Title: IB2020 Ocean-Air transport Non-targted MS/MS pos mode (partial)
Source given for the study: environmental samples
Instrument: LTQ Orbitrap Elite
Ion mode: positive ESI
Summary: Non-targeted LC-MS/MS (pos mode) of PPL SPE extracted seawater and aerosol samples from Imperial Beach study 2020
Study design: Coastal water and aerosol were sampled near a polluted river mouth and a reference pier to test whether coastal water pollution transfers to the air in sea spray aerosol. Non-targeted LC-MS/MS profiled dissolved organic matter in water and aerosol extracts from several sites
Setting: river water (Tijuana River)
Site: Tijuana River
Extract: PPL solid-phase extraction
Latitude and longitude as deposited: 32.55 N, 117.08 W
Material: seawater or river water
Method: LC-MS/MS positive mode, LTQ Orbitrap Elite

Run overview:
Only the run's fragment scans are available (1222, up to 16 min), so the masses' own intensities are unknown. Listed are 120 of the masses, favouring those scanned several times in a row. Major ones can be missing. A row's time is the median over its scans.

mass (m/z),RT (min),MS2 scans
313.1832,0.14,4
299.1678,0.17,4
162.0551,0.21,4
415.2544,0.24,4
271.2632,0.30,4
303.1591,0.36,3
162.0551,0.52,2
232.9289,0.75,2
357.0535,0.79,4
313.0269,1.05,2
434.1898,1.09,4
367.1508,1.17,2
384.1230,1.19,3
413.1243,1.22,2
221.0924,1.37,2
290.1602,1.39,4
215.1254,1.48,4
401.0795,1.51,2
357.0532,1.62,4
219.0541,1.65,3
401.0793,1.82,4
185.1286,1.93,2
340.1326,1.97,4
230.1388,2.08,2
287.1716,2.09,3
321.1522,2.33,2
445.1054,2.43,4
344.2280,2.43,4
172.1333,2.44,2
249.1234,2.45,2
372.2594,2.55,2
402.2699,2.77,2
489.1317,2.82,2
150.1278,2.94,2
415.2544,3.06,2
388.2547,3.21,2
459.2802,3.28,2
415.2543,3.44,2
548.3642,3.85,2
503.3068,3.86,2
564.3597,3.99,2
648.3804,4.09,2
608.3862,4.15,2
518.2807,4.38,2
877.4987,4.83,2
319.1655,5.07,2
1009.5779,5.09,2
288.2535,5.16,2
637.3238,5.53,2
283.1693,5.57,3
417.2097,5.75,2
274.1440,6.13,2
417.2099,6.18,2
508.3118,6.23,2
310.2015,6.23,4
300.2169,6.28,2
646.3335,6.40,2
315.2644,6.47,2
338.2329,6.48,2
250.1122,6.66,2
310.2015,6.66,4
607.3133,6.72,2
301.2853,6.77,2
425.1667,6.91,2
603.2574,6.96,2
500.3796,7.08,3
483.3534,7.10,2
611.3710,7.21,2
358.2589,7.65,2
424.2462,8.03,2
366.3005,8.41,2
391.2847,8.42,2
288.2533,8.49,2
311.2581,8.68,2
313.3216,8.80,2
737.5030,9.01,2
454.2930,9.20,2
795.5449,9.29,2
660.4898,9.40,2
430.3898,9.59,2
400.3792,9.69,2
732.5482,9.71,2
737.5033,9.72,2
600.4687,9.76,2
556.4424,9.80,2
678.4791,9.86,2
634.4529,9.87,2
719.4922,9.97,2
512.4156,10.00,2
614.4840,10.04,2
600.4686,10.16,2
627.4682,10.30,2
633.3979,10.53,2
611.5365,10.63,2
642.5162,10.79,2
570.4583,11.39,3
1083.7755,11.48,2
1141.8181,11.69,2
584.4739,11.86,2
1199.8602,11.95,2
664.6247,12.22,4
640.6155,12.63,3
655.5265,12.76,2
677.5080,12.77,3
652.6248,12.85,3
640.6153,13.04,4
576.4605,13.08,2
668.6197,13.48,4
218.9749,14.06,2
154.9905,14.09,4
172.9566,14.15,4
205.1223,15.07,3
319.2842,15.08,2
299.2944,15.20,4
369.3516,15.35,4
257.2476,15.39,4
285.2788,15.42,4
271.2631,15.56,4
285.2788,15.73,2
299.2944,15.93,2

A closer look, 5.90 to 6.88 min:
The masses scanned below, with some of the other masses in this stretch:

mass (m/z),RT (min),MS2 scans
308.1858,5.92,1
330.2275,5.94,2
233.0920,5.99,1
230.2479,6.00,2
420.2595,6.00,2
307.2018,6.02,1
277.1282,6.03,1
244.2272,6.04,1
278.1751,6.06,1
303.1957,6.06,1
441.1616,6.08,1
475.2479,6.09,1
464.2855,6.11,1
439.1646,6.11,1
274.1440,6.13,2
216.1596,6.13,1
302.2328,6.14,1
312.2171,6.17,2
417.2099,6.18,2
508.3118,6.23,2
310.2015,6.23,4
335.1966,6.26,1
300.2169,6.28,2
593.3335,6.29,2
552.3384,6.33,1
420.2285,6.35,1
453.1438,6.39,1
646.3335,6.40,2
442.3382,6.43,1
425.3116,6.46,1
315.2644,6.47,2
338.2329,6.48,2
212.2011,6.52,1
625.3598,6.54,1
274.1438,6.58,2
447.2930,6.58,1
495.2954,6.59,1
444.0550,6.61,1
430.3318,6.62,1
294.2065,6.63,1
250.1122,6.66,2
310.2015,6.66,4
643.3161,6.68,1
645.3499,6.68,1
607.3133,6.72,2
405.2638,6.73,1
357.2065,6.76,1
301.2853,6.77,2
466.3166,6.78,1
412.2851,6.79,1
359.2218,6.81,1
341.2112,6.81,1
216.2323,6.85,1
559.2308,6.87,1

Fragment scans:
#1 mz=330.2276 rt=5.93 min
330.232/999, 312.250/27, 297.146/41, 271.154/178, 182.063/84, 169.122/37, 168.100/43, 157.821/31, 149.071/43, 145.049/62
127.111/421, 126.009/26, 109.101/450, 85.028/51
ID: Ion formula C17H32NO5+; adduct and structure open. Estimated probability 0.96.
Peak assignments: m/z 271.154 C14H23O5+; m/z 169.122 C10H17O2+; m/z 168.100 C9H14NO2+; m/z 145.049 C6H9O4+; m/z 127.111 C8H15O+; m/z 109.101 C8H13+; m/z 85.028 C4H5O2+

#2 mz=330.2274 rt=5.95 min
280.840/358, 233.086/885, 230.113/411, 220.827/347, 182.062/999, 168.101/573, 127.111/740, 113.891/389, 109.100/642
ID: Ion formula probably C17H32NO5+.

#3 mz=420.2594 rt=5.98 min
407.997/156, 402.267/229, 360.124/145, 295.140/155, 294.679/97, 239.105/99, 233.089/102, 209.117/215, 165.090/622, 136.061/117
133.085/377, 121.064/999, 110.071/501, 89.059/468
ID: Likely OCCOCCOCCOCCOCCOCCOCCOc1ccccc1 (C20H34O8, [M+NH4]+). Estimated probability 0.73. Likely class: Phenol ethers.
Peak assignments: m/z 165.090 C10H13O2+ from *CCOCCOc1ccccc1; m/z 133.085 C6H13O3+ from *CCOCCOCCO; m/z 121.064 C8H9O+ from *CCOc1ccccc1; m/z 89.059 C4H9O2+ from *CCOCCO
Structure candidates for C20H34O8 [M+NH4]+, most likely first: OCCOCCOCCOCCOCCOCCOCCOc1ccccc1, p=73%; something else, p=27%

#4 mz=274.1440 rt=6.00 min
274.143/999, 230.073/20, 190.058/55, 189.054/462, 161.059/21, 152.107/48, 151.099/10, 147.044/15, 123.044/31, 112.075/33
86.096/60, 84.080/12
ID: Tentatively O=C(C=CC=Cc1ccc(O)c(O)c1)N1CCCCC1 (C16H19NO3, [M+H]+). Estimated probability 0.66.
Peak assignments: m/z 274.143 precursor; m/z 189.054 C11H9O3+; m/z 161.059 C10H9O2+; m/z 152.107 C9H14NO+; m/z 123.044 C7H7O2+; m/z 112.075 C6H10NO+; m/z 86.096 C5H12N+
Structure candidates for C16H19NO3 [M+H]+, most likely first: O=C(C=CC=Cc1ccc(O)c(O)c1)N1CCCCC1, p=66%; something else, p=34%

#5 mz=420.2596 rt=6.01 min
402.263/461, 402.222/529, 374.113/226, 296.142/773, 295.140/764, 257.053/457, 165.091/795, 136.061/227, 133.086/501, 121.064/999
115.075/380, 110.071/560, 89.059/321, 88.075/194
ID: Ion formula probably C20H38NO8+.

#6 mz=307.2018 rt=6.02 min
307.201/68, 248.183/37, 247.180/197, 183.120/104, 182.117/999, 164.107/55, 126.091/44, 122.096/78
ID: Ion C17H27N2O3+, likely [M+H]+ of C17H26N2O3; structure open. Estimated probability 0.81.
Peak assignments: m/z 307.201 precursor; m/z 247.180 C15H23N2O+; m/z 182.117 C10H16NO2+; m/z 164.107 C10H14NO+; m/z 126.091 C7H12NO+; m/z 122.096 C8H12N+

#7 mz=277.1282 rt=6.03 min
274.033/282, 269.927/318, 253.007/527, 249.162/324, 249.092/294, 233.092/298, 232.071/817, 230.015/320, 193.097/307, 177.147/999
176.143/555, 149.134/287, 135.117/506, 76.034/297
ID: Ion formula probably C12H21O7+. This scan alone may not settle the call.

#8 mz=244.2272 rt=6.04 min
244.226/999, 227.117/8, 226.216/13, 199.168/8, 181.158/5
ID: Ion C14H30NO2+, likely [M+H]+ of C14H29NO2; structure open. Estimated probability 0.78.
Peak assignments: m/z 244.226 precursor; m/z 226.216 C14H28NO+; m/z 199.168 C12H23O2+; m/z 181.158 C12H21O+

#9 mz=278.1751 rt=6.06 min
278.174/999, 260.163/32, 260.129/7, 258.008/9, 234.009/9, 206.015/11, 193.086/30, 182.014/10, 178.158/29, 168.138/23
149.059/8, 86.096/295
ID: Likely O=C(CCCCc1ccc(O)c(O)c1)N1CCCCC1 (C16H23NO3, [M+H]+). Estimated probability 0.78. Likely class: Piperidines.
Peak assignments: m/z 278.174 precursor; m/z 260.163 C16H22NO2+; m/z 193.086 C11H13O3+ from *C(=O)CCCCc1ccc(O)c(O)c1; m/z 178.158 C12H20N+; m/z 168.138 C10H18NO+ from *CCCCC(=O)N1CCCCC1; m/z 86.096 C5H12N+ from *N1CCCCC1
Structure candidates for C16H23NO3 [M+H]+, most likely first: O=C(CCCCc1ccc(O)c(O)c1)N1CCCCC1, p=78%; something else, p=22%

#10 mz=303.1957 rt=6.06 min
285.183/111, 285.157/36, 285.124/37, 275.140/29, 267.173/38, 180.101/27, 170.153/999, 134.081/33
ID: Ion formula C19H27O3+; adduct and structure open. This scan alone may not settle the call.

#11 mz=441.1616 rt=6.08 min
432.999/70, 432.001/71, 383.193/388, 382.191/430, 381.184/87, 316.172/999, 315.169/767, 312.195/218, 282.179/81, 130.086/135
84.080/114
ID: Fragments with one fitting formula: 130.086 C6H12NO2+, 84.080 C5H10N+. Tentative formulas, best first: C21H30ClN2O4S+, score 0.14. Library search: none.

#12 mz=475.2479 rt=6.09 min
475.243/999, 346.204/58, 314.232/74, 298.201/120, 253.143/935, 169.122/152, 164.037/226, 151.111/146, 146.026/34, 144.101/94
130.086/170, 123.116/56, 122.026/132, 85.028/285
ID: Tentative formulas, best first: C22H39N2O7S+, score 0.60. Assuming C22H39N2O7S+: assigned ions: 346.204 C17H32NO4S+, 314.232 C17H32NO4+, 298.201 C16H28NO4+, 253.143 C14H21O4+, 169.122 C10H17O2+, 164.037 C5H10NO3S+, 151.111 C10H15O+, 144.101 C7H14NO2+, 130.086 C6H12NO2+, 123.116 C9H15+, 122.026 C3H8NO2S+, 85.028 C4H5O2+. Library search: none.

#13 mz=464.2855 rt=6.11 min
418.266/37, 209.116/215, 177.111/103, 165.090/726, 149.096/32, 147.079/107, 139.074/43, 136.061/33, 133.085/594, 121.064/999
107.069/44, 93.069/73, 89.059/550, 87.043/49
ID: Ion formula C22H42NO9+; adduct and structure open. Estimated probability 1.00. Likely class: Phenol ethers.
Peak assignments: m/z 209.116 C12H17O3+; m/z 177.111 C8H17O4+; m/z 165.090 C10H13O2+; m/z 147.079 C10H11O+; m/z 139.074 C8H11O2+; m/z 133.085 C6H13O3+; m/z 121.064 C8H9O+; m/z 107.069 C4H11O3+; m/z 93.069 C7H9+; m/z 89.059 C4H9O2+; m/z 87.043 C4H7O2+

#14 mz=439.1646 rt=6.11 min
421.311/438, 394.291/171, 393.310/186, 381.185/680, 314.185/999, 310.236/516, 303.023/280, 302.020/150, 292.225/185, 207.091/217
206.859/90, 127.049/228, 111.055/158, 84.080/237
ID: Ion formula C22H24ClN6O2+; adduct and structure open. This scan alone may not settle the call.

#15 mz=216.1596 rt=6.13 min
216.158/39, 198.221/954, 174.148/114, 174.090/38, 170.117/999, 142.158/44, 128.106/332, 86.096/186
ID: Likely Ethyl 3-(N-butylacetamido)propionate, CCCCN(CCC(=O)OCC)C(C)=O (C11H21NO3, [M+H]+). Estimated probability 0.87. Likely class: Carboxylic acids and derivatives.
Peak assignments: m/z 216.158 precursor; m/z 174.148 C9H20NO2+; m/z 170.117 C9H16NO2+; m/z 142.158 C9H20N+; m/z 128.106 C7H14NO+ from *CN(CCCC)C(C)=O; m/z 86.096 C5H12N+
Structure candidates for C11H21NO3 [M+H]+, most likely first: Ethyl 3-(N-butylacetamido)propionate, CCCCN(CCC(=O)OCC)C(C)=O, p=87%; something else, p=13%

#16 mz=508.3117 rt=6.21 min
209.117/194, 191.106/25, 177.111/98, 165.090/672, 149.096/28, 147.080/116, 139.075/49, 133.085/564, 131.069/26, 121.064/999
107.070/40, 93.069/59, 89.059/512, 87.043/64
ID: Likely OCCOCCOCCOCCOCCOCCOCCOCCOCCOc1ccccc1 (C24H42O10, [M+NH4]+). Estimated probability 0.76. Likely class: Phenol ethers.
Peak assignments: m/z 209.117 C12H17O3+ from *CCOCCOCCOc1ccccc1; m/z 177.111 C8H17O4+ from *CCOCCOCCOCCO; m/z 165.090 C10H13O2+ from *CCOCCOc1ccccc1; m/z 147.080 C10H11O+; m/z 139.075 C8H11O2+ from *OCCOc1ccccc1; m/z 133.085 C6H13O3+ from *CCOCCOCCO; m/z 121.064 C8H9O+ from *CCOc1ccccc1; m/z 93.069 C7H9+; m/z 89.059 C4H9O2+ from *CCOCCO; m/z 87.043 C4H7O2+
Structure candidates for C24H42O10 [M+NH4]+, most likely first: OCCOCCOCCOCCOCCOCCOCCOCCOCCOc1ccccc1, p=76%; something else, p=24%

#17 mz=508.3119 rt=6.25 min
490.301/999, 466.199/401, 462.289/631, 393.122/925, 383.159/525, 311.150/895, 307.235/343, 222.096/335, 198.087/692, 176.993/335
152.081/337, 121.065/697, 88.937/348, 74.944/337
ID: Ion formula C24H46NO10+; adduct and structure open. This scan alone may not settle the call.

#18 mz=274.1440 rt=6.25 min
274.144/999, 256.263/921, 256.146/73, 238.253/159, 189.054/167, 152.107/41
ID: Ion formula C16H20NO3+; adduct and structure open. This scan alone may not settle the call.

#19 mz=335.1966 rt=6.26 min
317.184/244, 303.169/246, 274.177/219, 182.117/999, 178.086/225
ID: Ion formula probably C18H27N2O4+. Estimated probability 0.71.
Peak assignments: m/z 317.184 C18H25N2O3+; m/z 303.169 C17H23N2O3+; m/z 182.117 C10H16NO2+; m/z 178.086 C10H12NO2+

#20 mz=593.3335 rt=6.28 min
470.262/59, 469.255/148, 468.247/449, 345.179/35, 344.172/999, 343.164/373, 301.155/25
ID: Tentative formulas, best first: C33H45N4O6+, score 0.11. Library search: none.

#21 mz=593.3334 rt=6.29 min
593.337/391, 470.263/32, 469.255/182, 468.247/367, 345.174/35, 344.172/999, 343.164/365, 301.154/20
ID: Ion C33H45N4O6+, likely [M+H]+ of C33H44N4O6; structure open. Estimated probability 0.73. Likely class: Tetrapyrroles and derivatives.
Peak assignments: m/z 593.337 precursor; m/z 468.247 C26H34N3O5+; m/z 344.172 C19H24N2O4+•; m/z 343.164 C19H23N2O4+
Structure candidates for C33H44N4O6 [M+H]+, most likely first: CCC1=C(C)C(Cc2[nH]c(C=C3N=C(CC4NC(=O)C(C)C4CC)C(C)=C3CCC(=O)O)c(CCC(=O)O)c2C)NC1=O (in silico), p=16%; something else, p=84%

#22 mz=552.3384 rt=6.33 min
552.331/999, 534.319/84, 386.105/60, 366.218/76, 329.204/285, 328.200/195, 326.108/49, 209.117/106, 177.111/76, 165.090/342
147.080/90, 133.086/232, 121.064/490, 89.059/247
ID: Fragments with one fitting formula: 165.090 C10H13O2+, 133.086 C6H13O3+, 121.064 C8H9O+, 89.059 C4H9O2+. Formula: undetermined. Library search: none.

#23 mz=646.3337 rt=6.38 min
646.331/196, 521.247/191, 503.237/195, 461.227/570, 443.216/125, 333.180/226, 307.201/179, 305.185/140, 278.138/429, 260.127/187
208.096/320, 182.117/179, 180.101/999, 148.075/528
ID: Tentative formulas, best first: C33H48N3O10+, score 0.63. The first would be C33H47N3O10 as [M+H]+. Assuming C33H48N3O10+: peaks explained: 521.247 C26H37N2O9+, 503.237 C26H35N2O8+, 461.227 C24H33N2O7+, 443.216 C24H31N2O6+, 333.180 C18H25N2O4+, 307.201 C17H27N2O3+, 305.185 C17H25N2O3+, 278.138 C15H20NO4+, 260.127 C15H18NO3+, 208.096 C11H14NO3+, 182.117 C10H16NO2+, 180.101 C10H14NO2+, 148.075 C9H10NO+. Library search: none.

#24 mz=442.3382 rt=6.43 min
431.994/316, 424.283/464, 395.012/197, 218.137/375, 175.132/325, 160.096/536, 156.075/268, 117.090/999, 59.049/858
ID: Ion formula C21H48NO8+; adduct and structure open. Estimated probability 0.99. Likely class: Organooxygen compounds.
Peak assignments: m/z 218.137 C10H20NO4+; m/z 175.132 C9H19O3+; m/z 160.096 C7H14NO3+; m/z 117.090 C6H13O2+; m/z 59.049 C3H7O+

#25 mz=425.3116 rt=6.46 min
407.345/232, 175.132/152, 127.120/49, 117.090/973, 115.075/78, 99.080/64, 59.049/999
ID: C21H44O8, [M+H]+: PPG (7) or an isomer (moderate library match). CC(O)COC(C)COC(C)COC(C)COC(C)COC(C)COC(C)CO. Class: Organooxygen compounds.
Peak assignments: m/z 175.132 C9H19O3+; m/z 117.090 C6H13O2+; m/z 115.075 C6H11O2+; m/z 99.080 C6H11O+; m/z 59.049 C3H7O+

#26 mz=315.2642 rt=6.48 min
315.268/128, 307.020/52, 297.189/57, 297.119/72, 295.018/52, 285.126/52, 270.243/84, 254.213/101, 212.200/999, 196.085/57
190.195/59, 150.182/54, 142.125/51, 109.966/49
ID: Ion C17H35N2O3+, likely [M+H]+ of C17H34N2O3; structure open. This scan alone may not settle the call. Estimated probability 0.70.
Peak assignments: m/z 212.200 C13H26NO+
Structure candidates, most likely first: carboxymethyl-[3-(decanoylamino)propyl]-dimethylazanium, CCCCCCCCCC(=O)NCCC[N+](C)(C)CC(=O)O as [M]+, p=9%; 2-[3-(decanoylamino)propyl-dimethylazaniumyl]acetate, CCCCCCCCCC(=O)NCCC[N+](C)(C)CC(=O)[O-] as [M+H]+, p=5%; something else, p=86%

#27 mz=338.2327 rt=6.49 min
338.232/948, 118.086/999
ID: Ion formula C19H32NO4+; adduct and structure open. Estimated probability 0.97.
Peak assignments: m/z 338.232 precursor; m/z 118.086 C5H12NO2+
Structure candidates for C19H31NO4 [M+H]+, most likely first: C=C1CCCC2(C)CC3OC(=O)C(CNC(C)(CO)CO)C3CC12, p=43%; CC1CCCC2(C)CC3OC(=O)C(CNC(C)(CO)CO)C3C=C12, p=15%; OCCN(CCO)CC(O)COc1ccccc1C1CCCCC1, p=6%; something else, p=36%

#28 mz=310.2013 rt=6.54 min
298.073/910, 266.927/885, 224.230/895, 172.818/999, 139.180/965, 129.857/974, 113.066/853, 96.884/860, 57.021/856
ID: Ion C17H28NO4+, likely [M+H]+ of C17H27NO4; structure open.

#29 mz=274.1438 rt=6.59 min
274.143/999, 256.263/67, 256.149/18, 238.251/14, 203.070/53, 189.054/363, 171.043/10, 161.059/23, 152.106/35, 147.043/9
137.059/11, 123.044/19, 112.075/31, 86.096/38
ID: Tentatively O=C(C=CC=Cc1ccc(O)c(O)c1)N1CCCCC1 (C16H19NO3, [M+H]+). Estimated probability 0.63.
Peak assignments: m/z 274.143 precursor; m/z 203.070 C12H11O3+; m/z 189.054 C11H9O3+; m/z 161.059 C10H9O2+; m/z 152.106 C9H14NO+; m/z 123.044 C7H7O2+; m/z 112.075 C6H10NO+; m/z 86.096 C5H12N+
Structure candidates for C16H19NO3 [M+H]+, most likely first: O=C(C=CC=Cc1ccc(O)c(O)c1)N1CCCCC1, p=63%; something else, p=37%

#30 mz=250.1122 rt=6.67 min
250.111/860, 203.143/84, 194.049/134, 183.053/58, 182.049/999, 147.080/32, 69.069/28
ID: Tentatively N-(3-methylbut-2-enyl)-2-methylsulfanyl-7H-purin-6-amine, CSc1nc(NCC=C(C)C)c2[nH]cnc2n1 (C11H15N5S, [M+H]+). Estimated probability 0.61.
Peak assignments: m/z 250.111 precursor; m/z 194.049 C7H8N5S+; m/z 182.049 C6H8N5S+
Structure candidates for C11H15N5S [M+H]+, most likely first: N-(3-methylbut-2-enyl)-2-methylsulfanyl-7H-purin-6-amine, CSc1nc(NCC=C(C)C)c2[nH]cnc2n1, p=61%; something else, p=39%

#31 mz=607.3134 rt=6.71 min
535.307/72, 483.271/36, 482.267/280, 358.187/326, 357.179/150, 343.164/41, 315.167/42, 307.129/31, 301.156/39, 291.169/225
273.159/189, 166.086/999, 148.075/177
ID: Ion formula probably C33H43N4O7+. Estimated probability 0.87. Likely class: Tetrapyrroles and derivatives. This scan alone may not settle the call.
Peak assignments: m/z 482.267 C32H36NO3+; m/z 358.187 C20H26N2O4+•; m/z 357.179 C20H25N2O4+; m/z 343.164 C19H23N2O4+; m/z 291.169 C16H23N2O3+; m/z 273.159 C16H21N2O2+; m/z 166.086 C9H12NO2+; m/z 148.075 C9H10NO+

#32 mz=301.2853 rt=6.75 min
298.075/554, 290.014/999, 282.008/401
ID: Ion formula C17H37N2O2+; adduct and structure open. This scan alone may not settle the call.

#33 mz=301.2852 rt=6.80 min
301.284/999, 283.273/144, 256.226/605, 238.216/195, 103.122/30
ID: Ion C17H37N2O2+, likely [M+H]+ of C17H36N2O2; structure open. Estimated probability 0.88.
Peak assignments: m/z 301.284 precursor; m/z 283.273 C17H35N2O+; m/z 256.226 C15H30NO2+; m/z 238.216 C15H28NO+; m/z 103.122 C5H15N2+

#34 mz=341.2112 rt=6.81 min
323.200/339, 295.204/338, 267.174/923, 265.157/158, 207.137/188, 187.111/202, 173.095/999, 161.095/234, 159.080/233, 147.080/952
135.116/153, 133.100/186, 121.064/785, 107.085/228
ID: Ion formula C22H29O3+; adduct and structure open. Estimated probability 1.00. Likely class: Steroids and steroid derivatives.
Peak assignments: m/z 323.200 C22H27O2+; m/z 295.204 C21H27O+; m/z 267.174 C19H23O+; m/z 265.157 C19H21O+; m/z 207.137 C13H19O2+; m/z 187.111 C13H15O+; m/z 173.095 C12H13O+; m/z 161.095 C11H13O+; m/z 159.080 C11H11O+; m/z 147.080 C10H11O+; m/z 135.116 C10H15+; m/z 133.100 C10H13+; m/z 121.064 C8H9O+; m/z 107.085 C8H11+

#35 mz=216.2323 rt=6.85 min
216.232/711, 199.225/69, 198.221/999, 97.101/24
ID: A weak lead: SPB 13:0;O, C13H29NO, [M+H]+. Estimated probability 0.59.
Peak assignments: m/z 216.232 precursor; m/z 198.221 C13H28N+

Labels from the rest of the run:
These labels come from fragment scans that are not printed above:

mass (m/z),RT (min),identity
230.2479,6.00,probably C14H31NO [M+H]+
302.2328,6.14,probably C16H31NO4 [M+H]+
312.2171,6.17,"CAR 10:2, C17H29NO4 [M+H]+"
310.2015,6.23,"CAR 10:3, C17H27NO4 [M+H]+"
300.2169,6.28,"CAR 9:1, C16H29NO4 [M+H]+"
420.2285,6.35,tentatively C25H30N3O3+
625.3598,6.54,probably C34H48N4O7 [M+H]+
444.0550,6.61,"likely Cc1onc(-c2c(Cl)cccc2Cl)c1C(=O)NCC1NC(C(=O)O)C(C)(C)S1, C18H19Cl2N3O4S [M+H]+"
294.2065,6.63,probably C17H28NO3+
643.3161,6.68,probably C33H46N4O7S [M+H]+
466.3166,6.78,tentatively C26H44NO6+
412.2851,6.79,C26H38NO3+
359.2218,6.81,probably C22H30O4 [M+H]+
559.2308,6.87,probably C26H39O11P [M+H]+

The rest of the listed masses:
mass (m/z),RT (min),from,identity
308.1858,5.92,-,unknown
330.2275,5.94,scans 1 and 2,C17H32NO5+
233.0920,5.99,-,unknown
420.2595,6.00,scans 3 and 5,"likely OCCOCCOCCOCCOCCOCCOCCOc1ccccc1, C20H34O8 [M+NH4]+, usually a lab contaminant"
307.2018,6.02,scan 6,probably C17H26N2O3 [M+H]+
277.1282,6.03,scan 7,tentatively C12H21O7+
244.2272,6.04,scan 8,probably C14H29NO2 [M+H]+
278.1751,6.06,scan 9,"likely O=C(CCCCc1ccc(O)c(O)c1)N1CCCCC1, C16H23NO3 [M+H]+"
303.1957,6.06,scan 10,probably C19H27O3+
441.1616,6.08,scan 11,unknown
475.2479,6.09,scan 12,unknown
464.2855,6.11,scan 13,C22H42NO9+
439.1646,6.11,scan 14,probably C22H24ClN6O2+
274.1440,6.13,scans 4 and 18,"tentatively O=C(C=CC=Cc1ccc(O)c(O)c1)N1CCCCC1, C16H19NO3 [M+H]+"
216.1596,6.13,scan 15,"likely Ethyl 3-(N-butylacetamido)propionate, C11H21NO3 [M+H]+"
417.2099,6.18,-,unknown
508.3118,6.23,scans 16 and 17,"likely OCCOCCOCCOCCOCCOCCOCCOCCOCCOc1ccccc1, C24H42O10 [M+NH4]+, usually a lab contaminant"
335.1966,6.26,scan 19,tentatively C18H27N2O4+
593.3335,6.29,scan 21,probably C33H44N4O6 [M+H]+
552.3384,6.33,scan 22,unknown
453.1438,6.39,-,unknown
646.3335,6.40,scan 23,unknown
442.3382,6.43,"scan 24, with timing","probably [M+NH4]+ of the molecule that gives 425.3116 (tentatively PPG (7) or an isomer), usually a lab contaminant"
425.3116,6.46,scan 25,"tentatively PPG (7) or an isomer, C21H44O8 [M+H]+, usually a lab contaminant"
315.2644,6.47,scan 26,probably C17H34N2O3 [M+H]+
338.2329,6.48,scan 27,C19H32NO4+
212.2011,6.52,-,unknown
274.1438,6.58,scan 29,"tentatively O=C(C=CC=Cc1ccc(O)c(O)c1)N1CCCCC1, C16H19NO3 [M+H]+"
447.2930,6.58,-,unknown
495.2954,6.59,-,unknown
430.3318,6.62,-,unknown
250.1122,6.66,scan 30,"tentatively N-(3-methylbut-2-enyl)-2-methylsulfanyl-7H-purin-6-amine, C11H15N5S [M+H]+"
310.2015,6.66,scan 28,probably C17H27NO4 [M+H]+
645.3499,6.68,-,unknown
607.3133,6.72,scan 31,tentatively C33H43N4O7+
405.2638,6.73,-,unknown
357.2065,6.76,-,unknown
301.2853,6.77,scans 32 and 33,probably C17H36N2O2 [M+H]+
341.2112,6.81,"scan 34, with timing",probably [M+H-H2O]+ of the molecule that gives 359.2218 (C22H30O4)
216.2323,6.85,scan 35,"tentatively SPB 13:0;O, C13H29NO [M+H]+"

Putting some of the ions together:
- At 6.46 min, 2 masses probably come from one molecule, tentatively PPG (7) or an isomer (C21H44O8), usually a lab contaminant: 425.3116 [M+H]+ and 442.3382 [M+NH4]+.
- At 6.81 min, 2 masses probably come from one molecule, C22H30O4: 359.2218 [M+H]+ and 341.2112 [M+H-H2O]+.